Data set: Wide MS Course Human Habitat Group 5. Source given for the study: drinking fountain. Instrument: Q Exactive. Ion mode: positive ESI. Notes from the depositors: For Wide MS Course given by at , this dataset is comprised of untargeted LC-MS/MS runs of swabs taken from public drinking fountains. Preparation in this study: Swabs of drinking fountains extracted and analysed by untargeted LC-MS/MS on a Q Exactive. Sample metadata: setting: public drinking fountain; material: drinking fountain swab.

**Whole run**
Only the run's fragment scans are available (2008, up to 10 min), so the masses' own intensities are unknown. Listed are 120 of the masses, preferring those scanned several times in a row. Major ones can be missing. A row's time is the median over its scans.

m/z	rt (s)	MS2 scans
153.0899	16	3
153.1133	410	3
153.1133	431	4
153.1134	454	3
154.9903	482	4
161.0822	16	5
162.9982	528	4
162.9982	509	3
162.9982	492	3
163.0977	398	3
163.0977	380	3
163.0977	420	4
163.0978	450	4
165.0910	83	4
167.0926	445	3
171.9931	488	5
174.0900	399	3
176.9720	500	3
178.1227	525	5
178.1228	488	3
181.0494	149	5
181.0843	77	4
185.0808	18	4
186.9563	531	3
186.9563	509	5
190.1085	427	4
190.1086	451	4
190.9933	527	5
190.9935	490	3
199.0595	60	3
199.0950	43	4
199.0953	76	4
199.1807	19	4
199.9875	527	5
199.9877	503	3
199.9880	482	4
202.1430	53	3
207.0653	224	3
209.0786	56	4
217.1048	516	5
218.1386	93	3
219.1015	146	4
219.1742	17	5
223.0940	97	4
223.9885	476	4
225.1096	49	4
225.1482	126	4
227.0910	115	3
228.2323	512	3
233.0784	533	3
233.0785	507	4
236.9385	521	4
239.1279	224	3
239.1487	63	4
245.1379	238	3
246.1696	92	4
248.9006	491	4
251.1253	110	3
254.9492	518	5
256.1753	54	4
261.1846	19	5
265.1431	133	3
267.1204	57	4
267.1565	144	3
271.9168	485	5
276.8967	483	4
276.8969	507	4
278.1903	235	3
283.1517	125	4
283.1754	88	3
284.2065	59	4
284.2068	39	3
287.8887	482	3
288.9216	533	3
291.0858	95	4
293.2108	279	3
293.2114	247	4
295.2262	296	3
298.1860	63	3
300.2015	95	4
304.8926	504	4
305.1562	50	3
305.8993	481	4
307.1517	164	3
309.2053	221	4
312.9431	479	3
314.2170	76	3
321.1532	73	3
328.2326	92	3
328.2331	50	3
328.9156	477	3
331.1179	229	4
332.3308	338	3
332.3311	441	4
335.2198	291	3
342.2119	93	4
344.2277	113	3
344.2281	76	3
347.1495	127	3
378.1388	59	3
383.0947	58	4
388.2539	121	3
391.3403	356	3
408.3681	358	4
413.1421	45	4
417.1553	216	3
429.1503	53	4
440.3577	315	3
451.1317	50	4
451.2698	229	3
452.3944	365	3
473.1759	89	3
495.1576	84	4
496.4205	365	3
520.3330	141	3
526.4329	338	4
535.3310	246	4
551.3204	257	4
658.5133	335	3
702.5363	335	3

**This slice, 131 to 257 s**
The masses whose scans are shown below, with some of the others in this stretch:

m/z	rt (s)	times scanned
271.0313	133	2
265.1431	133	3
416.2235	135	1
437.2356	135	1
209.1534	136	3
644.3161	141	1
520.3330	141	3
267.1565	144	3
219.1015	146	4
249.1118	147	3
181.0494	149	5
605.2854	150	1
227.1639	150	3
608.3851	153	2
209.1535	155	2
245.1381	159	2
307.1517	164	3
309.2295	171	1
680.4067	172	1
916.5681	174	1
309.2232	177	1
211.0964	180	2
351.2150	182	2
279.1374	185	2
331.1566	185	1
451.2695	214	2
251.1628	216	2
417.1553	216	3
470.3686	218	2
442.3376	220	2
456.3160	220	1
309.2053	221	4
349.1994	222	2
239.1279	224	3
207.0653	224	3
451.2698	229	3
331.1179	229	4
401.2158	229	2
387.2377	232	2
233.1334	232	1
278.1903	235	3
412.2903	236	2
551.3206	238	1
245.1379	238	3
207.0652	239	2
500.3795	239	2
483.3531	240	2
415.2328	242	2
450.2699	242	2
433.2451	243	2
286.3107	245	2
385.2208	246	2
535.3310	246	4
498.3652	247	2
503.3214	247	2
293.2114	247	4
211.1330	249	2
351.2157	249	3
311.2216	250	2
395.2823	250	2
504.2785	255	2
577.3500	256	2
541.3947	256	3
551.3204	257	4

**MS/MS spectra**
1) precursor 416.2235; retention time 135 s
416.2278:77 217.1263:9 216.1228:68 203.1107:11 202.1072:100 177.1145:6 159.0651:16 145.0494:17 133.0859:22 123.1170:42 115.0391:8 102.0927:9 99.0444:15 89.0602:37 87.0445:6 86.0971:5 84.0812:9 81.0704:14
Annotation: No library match. No confident formula. Fragments with one fitting formula: 123.1170 C9H15+, 115.0391 C5H7O3+, 99.0444 C5H7O2+, 89.0602 C4H9O2+, 87.0445 C4H7O2+, 86.0971 C5H12N+, 84.0812 C5H10N+, 81.0704 C6H9+. Commonly read as 89.0602 (polyethylene glycol unit), though other structures fit.

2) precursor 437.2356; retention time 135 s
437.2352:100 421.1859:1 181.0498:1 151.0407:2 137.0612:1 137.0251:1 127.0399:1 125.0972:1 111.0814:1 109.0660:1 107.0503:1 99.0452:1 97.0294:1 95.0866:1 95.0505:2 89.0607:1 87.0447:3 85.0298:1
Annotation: The ion is C18H38NaO10+. Another ion of the same compound would help confirm this.

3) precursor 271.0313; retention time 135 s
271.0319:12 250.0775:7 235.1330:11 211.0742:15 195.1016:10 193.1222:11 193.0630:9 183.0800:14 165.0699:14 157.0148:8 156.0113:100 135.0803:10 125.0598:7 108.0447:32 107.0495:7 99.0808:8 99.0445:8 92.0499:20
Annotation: [M+H]+ of C9H10N4O2S2; best candidate, uncertain: sulfamethizole, Cc1nnc(NS(=O)(=O)c2ccc(N)cc2)s1.
Possible structures for C9H10N4O2S2 [M+H]+ (probability):
  sulfamethizole, Cc1nnc(NS(=O)(=O)c2ccc(N)cc2)s1: 0.63
  Cc1nsc(NS(=O)(=O)c2ccc(N)cc2)n1: 0.05
  none of these: 0.32
Fragment ions:
  92.0499 C6H6N+
  99.0445 C5H7O2+
  107.0495 C7H7O+
  108.0447 C6H6NO+
  125.0598 C7H9O2+
  156.0113 C6H6NO2S+
  271.0319 precursor

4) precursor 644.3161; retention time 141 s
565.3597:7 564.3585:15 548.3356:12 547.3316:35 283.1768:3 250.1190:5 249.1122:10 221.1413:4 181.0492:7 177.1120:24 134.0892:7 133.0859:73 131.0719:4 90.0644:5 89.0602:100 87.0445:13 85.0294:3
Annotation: [M+NH4]+ of C24H50O16S; best candidate, uncertain: O=S(=O)(O)OCCOCCOCCOCCOCCOCCOCCOCCOCCOCCOCCOCCO.
Possible structures for C24H50O16S [M+NH4]+ (probability):
  O=S(=O)(O)OCCOCCOCCOCCOCCOCCOCCOCCOCCOCCOCCOCCO: 0.63
  none of these: 0.37
Fragment ions:
  87.0445 C4H7O2+
  89.0602 C4H9O2+
  177.1120 C8H17O4+
  181.0492 C9H9O4+
  249.1122 C14H17O4+
  547.3316 C24H51O13+ (H3NO3S lost)

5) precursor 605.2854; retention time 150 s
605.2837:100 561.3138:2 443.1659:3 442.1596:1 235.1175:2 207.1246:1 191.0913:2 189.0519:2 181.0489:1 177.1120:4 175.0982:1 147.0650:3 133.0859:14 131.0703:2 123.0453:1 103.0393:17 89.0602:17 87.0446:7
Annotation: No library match. No confident formula. Fragments with one fitting formula: 131.0703 C6H11O3+, 103.0393 C4H7O3+, 89.0602 C4H9O2+, 87.0446 C4H7O2+. Commonly read as 89.0602 (polyethylene glycol unit), though other structures fit.

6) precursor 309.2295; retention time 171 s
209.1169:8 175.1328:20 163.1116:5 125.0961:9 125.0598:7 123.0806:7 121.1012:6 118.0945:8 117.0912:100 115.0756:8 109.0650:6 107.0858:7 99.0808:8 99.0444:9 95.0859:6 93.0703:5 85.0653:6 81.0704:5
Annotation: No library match. No confident formula. Fragments with one fitting formula: 121.1012 C9H13+, 117.0912 C6H13O2+, 109.0650 C7H9O+, 107.0858 C8H11+, 99.0808 C6H11O+, 99.0444 C5H7O2+, 95.0859 C7H11+, 85.0653 C5H9O+.

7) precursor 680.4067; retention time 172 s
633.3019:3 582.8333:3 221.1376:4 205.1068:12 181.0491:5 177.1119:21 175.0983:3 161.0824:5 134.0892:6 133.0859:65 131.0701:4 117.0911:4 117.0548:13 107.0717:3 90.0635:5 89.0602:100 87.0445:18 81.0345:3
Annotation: Likely formula C29H58O16 ([M+NH4]+, ion C29H62NO16+). This scan alone may not settle the call.
Possible structures for C29H58O16 [M+NH4]+ (probability):
  O=C(O)CCOCCOCCOCCOCCOCCOCCOCCOCCOCCOCCOCCOCCOCCO: 0.15
  COC(=O)COCCOCCOCCOCCOCCOCCOCCOCCOCCOCCOCCOCCOCCO: 0.08
  O=COCCOCCOCCOCCOCCOCCOCCOCCOCCOCCOCCOCCOCCOCCO (in silico): 0.03
  none of these: 0.74
Fragment ions:
  87.0445 C4H7O2+
  89.0602 C4H9O2+
  117.0548 C5H9O3+
  177.1119 C8H17O4+
  181.0491 C9H9O4+
  205.1068 C9H17O5+
  221.1376 C10H21O5+

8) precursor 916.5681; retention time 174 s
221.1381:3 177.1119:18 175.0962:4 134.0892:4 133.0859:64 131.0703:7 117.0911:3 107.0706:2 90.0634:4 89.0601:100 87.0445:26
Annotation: Likely OCCOCCOCCOCCOCCOCCOCCOCCOCCOCCOCCOCCOCCOCCOCCOCCOCCOCCOCCOCCO (C40H82O21, [M+NH4]+).
Possible structures for C40H82O21 [M+NH4]+ (probability):
  OCCOCCOCCOCCOCCOCCOCCOCCOCCOCCOCCOCCOCCOCCOCCOCCOCCOCCOCCOCCO: 0.77
  none of these: 0.23
Fragment ions:
  87.0445 C4H7O2+
  89.0601 C4H9O2+ from *CCOCCO
  131.0703 C6H11O3+
  175.0962 C8H15O4+
  177.1119 C8H17O4+ from *CCOCCOCCOCCO

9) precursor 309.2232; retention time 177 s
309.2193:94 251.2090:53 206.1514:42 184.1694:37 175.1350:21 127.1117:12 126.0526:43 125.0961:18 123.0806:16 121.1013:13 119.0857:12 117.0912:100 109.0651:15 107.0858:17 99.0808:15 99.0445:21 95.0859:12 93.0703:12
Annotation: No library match. No confident formula. Fragments with one fitting formula: 127.1117 C8H15O+, 125.0961 C8H13O+, 123.0806 C8H11O+, 121.1013 C9H13+, 119.0857 C9H11+, 109.0651 C7H9O+, 107.0858 C8H11+, 99.0808 C6H11O+, 99.0445 C5H7O2+, 95.0859 C7H11+, 93.0703 C7H9+.

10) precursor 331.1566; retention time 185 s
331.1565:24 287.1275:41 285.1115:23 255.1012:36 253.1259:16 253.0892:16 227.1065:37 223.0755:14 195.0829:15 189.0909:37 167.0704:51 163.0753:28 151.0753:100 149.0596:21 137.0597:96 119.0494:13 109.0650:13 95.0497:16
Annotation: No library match. No confident formula. Fragments with one fitting formula: 109.0650 C7H9O+, 95.0497 C6H7O+.

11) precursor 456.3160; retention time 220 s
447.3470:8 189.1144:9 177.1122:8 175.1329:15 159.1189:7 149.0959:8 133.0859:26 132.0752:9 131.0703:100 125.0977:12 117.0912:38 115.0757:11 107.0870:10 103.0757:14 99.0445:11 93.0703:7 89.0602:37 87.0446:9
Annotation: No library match. Formula candidates: C21H46NO9+, score 0.47. Fragments with one fitting formula: 131.0703 C6H11O3+, 117.0912 C6H13O2+, 115.0757 C6H11O2+, 103.0757 C5H11O2+, 99.0445 C5H7O2+, 93.0703 C7H9+, 89.0602 C4H9O2+, 87.0446 C4H7O2+. Commonly read as 89.0602 (polyethylene glycol unit), though other structures fit.

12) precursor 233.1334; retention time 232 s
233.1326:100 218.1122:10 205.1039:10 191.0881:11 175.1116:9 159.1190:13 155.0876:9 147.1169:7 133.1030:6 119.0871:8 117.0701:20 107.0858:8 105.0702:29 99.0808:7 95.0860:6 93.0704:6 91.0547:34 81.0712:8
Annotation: The ion is C18H17+. This scan alone may not settle the call.

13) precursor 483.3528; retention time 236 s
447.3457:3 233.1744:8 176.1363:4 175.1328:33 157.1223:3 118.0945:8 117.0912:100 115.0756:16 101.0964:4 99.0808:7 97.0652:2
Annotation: [M+H]+ of C24H50O9; best candidate, uncertain: PPG (8), CC(O)COC(C)COC(C)COC(C)COC(C)COC(C)COC(C)COC(C)CO.
Possible structures for C24H50O9 [M+H]+ (probability):
  PPG (8), CC(O)COC(C)COC(C)COC(C)COC(C)COC(C)COC(C)COC(C)CO: 0.63
  CC(O)COC(C)COC(C)COC(C)COCC(C)OCC(C)OCC(C)OCC(C)O: 0.06
  OCCCOCCCOCCCOCCCOCCCOCCCOCCCOCCCO: 0.06
  none of these: 0.25
Fragment ions:
  99.0808 C6H11O+
  115.0756 C6H11O2+
  117.0912 C6H13O2+
  175.1328 C9H19O3+
  233.1744 C12H25O4+

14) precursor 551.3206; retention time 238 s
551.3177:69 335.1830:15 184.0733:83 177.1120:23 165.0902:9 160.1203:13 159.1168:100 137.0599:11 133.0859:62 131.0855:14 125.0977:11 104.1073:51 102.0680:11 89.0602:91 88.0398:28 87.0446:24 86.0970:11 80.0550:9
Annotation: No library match. No confident formula. Fragments with one fitting formula: 159.1168 C12H15+, 131.0855 C10H11+, 104.1073 C5H14NO+, 89.0602 C4H9O2+, 88.0398 C3H6NO2+, 87.0446 C4H7O2+, 86.0970 C5H12N+. Commonly read as 104.1073 (choline), 89.0602 (polyethylene glycol unit), though other structures fit.

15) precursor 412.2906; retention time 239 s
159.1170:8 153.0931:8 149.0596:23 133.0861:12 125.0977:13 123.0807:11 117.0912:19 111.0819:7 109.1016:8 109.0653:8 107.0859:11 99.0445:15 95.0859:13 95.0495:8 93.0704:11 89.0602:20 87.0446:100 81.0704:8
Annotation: Likely formula C19H38O8 ([M+NH4]+, ion C19H42NO8+).
Fragment ions:
  81.0704 C6H9+
  87.0446 C4H7O2+
  89.0602 C4H9O2+
  93.0704 C7H9+
  95.0495 C6H7O+
  95.0859 C7H11+
  99.0445 C5H7O2+
  107.0859 C8H11+
  109.0653 C7H9O+
  109.1016 C8H13+
  117.0912 C6H13O2+
  123.0807 C8H11O+
  149.0596 C9H9O2+
  159.1170 C12H15+

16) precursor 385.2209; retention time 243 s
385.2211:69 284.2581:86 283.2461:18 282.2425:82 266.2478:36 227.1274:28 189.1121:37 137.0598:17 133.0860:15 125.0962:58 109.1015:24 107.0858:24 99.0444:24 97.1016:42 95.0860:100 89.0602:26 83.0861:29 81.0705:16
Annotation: Best ion formula, uncertain: C20H33O7+. Another ion of the same compound would help confirm this.
Fragment ions:
  81.0705 C6H9+
  83.0861 C6H11+
  89.0602 C4H9O2+
  95.0860 C7H11+
  97.1016 C7H13+
  99.0444 C5H7O2+
  107.0858 C8H11+
  109.1015 C8H13+
  125.0962 C8H13O+
  137.0598 C8H9O2+
  189.1121 C9H17O4+
  227.1274 C12H19O4+
  385.2211 precursor

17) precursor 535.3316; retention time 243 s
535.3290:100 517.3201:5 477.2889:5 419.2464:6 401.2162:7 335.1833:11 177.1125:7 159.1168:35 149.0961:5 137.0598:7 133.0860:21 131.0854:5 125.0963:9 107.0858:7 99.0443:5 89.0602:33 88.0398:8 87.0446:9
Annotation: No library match. No confident formula. Losses from the precursor: H2O to 517.3201. Fragments with one fitting formula: 159.1168 C12H15+, 149.0961 C10H13O+, 131.0854 C10H11+, 125.0963 C8H13O+, 107.0858 C8H11+, 99.0443 C5H7O2+, 89.0602 C4H9O2+, 88.0398 C3H6NO2+, 87.0446 C4H7O2+. Commonly read as 89.0602 (polyethylene glycol unit), though other structures fit.

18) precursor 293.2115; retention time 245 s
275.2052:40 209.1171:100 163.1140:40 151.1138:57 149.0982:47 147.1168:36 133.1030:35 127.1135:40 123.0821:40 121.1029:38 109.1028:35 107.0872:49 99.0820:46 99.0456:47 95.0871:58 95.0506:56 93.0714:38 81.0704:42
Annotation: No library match. No confident formula. Fragments with one fitting formula: 147.1168 C11H15+, 81.0704 C6H9+.

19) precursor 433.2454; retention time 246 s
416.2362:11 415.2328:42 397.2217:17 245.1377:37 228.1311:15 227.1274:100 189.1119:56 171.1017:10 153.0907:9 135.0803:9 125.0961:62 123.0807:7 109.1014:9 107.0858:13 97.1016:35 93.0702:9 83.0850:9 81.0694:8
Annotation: Probably not a sample metabolite as such: magnesium adduct ion, MgC18H39N3O5S+.

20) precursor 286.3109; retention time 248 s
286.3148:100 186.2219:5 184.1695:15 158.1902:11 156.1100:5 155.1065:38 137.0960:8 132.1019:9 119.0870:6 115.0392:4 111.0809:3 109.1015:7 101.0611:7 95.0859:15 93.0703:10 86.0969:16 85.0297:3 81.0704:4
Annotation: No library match. No confident formula. Fragments with one fitting formula: 158.1902 C10H24N+, 86.0969 C5H12N+, 81.0704 C6H9+. Commonly read as 86.0969 (leucine or isoleucine immonium), though other structures fit.

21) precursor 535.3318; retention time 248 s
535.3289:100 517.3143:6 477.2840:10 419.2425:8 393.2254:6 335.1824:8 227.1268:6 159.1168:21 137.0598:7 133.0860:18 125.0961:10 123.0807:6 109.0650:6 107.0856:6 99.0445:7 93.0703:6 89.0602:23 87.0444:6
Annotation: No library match. No confident formula. Fragments with one fitting formula: 159.1168 C12H15+, 125.0961 C8H13O+, 123.0807 C8H11O+, 109.0650 C7H9O+, 107.0856 C8H11+, 99.0445 C5H7O2+, 93.0703 C7H9+, 89.0602 C4H9O2+, 87.0444 C4H7O2+. Commonly read as 89.0602 (polyethylene glycol unit), though other structures fit.

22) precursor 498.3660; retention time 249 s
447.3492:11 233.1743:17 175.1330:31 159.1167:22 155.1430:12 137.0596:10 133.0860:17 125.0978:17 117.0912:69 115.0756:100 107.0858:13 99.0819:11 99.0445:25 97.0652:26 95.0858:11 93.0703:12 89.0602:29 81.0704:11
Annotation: Best ion formula, uncertain: C24H52NO9+.
Fragment ions:
  81.0704 C6H9+
  89.0602 C4H9O2+
  93.0703 C7H9+
  95.0858 C7H11+
  97.0652 C6H9O+
  99.0445 C5H7O2+
  107.0858 C8H11+
  115.0756 C6H11O2+
  117.0912 C6H13O2+
  137.0596 C8H9O2+
  155.1430 C10H19O+
  159.1167 C12H15+
  175.1330 C9H19O3+
  233.1743 C12H25O4+

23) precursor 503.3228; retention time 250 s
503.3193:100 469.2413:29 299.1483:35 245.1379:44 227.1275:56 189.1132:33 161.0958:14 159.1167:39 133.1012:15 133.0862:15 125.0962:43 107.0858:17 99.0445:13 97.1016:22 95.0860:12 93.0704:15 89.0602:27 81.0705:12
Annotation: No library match. Formula candidates: C26H47O9+, score 0.22. Fragments with one fitting formula: 159.1167 C12H15+, 125.0962 C8H13O+, 107.0858 C8H11+, 99.0445 C5H7O2+, 97.1016 C7H13+, 95.0860 C7H11+, 93.0704 C7H9+, 89.0602 C4H9O2+, 81.0705 C6H9+. Commonly read as 89.0602 (polyethylene glycol unit), though other structures fit.

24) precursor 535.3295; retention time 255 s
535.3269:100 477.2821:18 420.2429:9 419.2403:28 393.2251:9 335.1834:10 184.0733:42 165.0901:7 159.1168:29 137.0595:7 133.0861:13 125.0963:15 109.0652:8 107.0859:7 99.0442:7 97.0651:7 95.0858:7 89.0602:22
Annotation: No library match. No confident formula. Fragments with one fitting formula: 159.1168 C12H15+, 125.0963 C8H13O+, 109.0652 C7H9O+, 107.0859 C8H11+, 99.0442 C5H7O2+, 97.0651 C6H9O+, 95.0858 C7H11+, 89.0602 C4H9O2+. Commonly read as 89.0602 (polyethylene glycol unit), though other structures fit.

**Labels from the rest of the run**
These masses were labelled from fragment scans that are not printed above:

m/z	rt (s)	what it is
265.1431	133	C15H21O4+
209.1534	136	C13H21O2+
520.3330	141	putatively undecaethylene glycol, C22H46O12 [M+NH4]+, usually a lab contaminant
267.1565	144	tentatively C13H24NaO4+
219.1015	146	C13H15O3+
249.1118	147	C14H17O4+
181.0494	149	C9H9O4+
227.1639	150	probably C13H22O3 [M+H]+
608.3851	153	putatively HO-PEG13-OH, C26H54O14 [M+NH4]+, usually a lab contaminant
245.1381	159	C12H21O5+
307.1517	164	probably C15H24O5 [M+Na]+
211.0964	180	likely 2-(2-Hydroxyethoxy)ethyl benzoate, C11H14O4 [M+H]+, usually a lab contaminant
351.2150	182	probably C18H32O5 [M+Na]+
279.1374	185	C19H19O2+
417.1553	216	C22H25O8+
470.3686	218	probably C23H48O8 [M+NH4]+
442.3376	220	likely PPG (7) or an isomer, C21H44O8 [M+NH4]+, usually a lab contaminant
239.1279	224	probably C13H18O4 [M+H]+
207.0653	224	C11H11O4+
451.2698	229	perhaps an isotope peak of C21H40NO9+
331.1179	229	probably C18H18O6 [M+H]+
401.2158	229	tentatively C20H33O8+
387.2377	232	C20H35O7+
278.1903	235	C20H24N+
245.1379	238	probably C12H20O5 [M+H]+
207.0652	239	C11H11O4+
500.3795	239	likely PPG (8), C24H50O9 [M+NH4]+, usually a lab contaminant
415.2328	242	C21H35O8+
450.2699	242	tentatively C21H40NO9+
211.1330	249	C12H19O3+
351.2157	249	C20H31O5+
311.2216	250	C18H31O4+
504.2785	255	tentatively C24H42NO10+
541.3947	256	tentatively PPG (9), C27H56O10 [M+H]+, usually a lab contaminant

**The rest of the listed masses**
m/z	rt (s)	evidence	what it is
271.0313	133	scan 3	tentatively sulfamethizole, C9H10N4O2S2 [M+H]+, often an added standard
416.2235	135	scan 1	not assigned
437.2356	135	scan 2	probably C18H38NaO10+
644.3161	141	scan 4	tentatively O=S(=O)(O)OCCOCCOCCOCCOCCOCCOCCOCCOCCOCCOCCOCCO, C24H50O16S [M+NH4]+, usually a lab contaminant
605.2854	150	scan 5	not assigned
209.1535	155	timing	probably [M+H-H2O]+ of the molecule that gives 227.1639 (C13H22O3)
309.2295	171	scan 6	not assigned
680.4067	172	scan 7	probably C29H58O16 [M+NH4]+
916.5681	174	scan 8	likely OCCOCCOCCOCCOCCOCCOCCOCCOCCOCCOCCOCCOCCOCCOCCOCCOCCOCCOCCOCCO, C40H82O21 [M+NH4]+, usually a lab contaminant
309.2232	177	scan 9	not assigned
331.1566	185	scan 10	not assigned
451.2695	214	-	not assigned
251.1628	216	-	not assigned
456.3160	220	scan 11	not assigned
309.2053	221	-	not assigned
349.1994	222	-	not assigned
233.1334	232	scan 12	probably C18H17+
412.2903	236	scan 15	probably C19H38O8 [M+NH4]+
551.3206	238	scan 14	not assigned
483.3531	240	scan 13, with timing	probably [M+H]+ of the molecule that gives 500.3795 (likely PPG (8)), usually a lab contaminant
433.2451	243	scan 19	probably a magnesium adduct ion
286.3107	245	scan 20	not assigned
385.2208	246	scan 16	tentatively C20H33O7+
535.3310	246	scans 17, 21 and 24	not assigned
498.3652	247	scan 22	tentatively C24H52NO9+
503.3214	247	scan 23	not assigned
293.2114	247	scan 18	not assigned
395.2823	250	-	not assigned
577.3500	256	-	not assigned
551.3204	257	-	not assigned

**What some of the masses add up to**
- At 150 s, 2 masses probably come from one molecule, C13H22O3: 227.1639 [M+H]+ and 209.1535 [M+H-H2O]+.
- At 239 s, 2 masses probably come from one molecule, likely PPG (8) (C24H50O9), usually a lab contaminant: 500.3795 [M+NH4]+ and 483.3531 [M+H]+.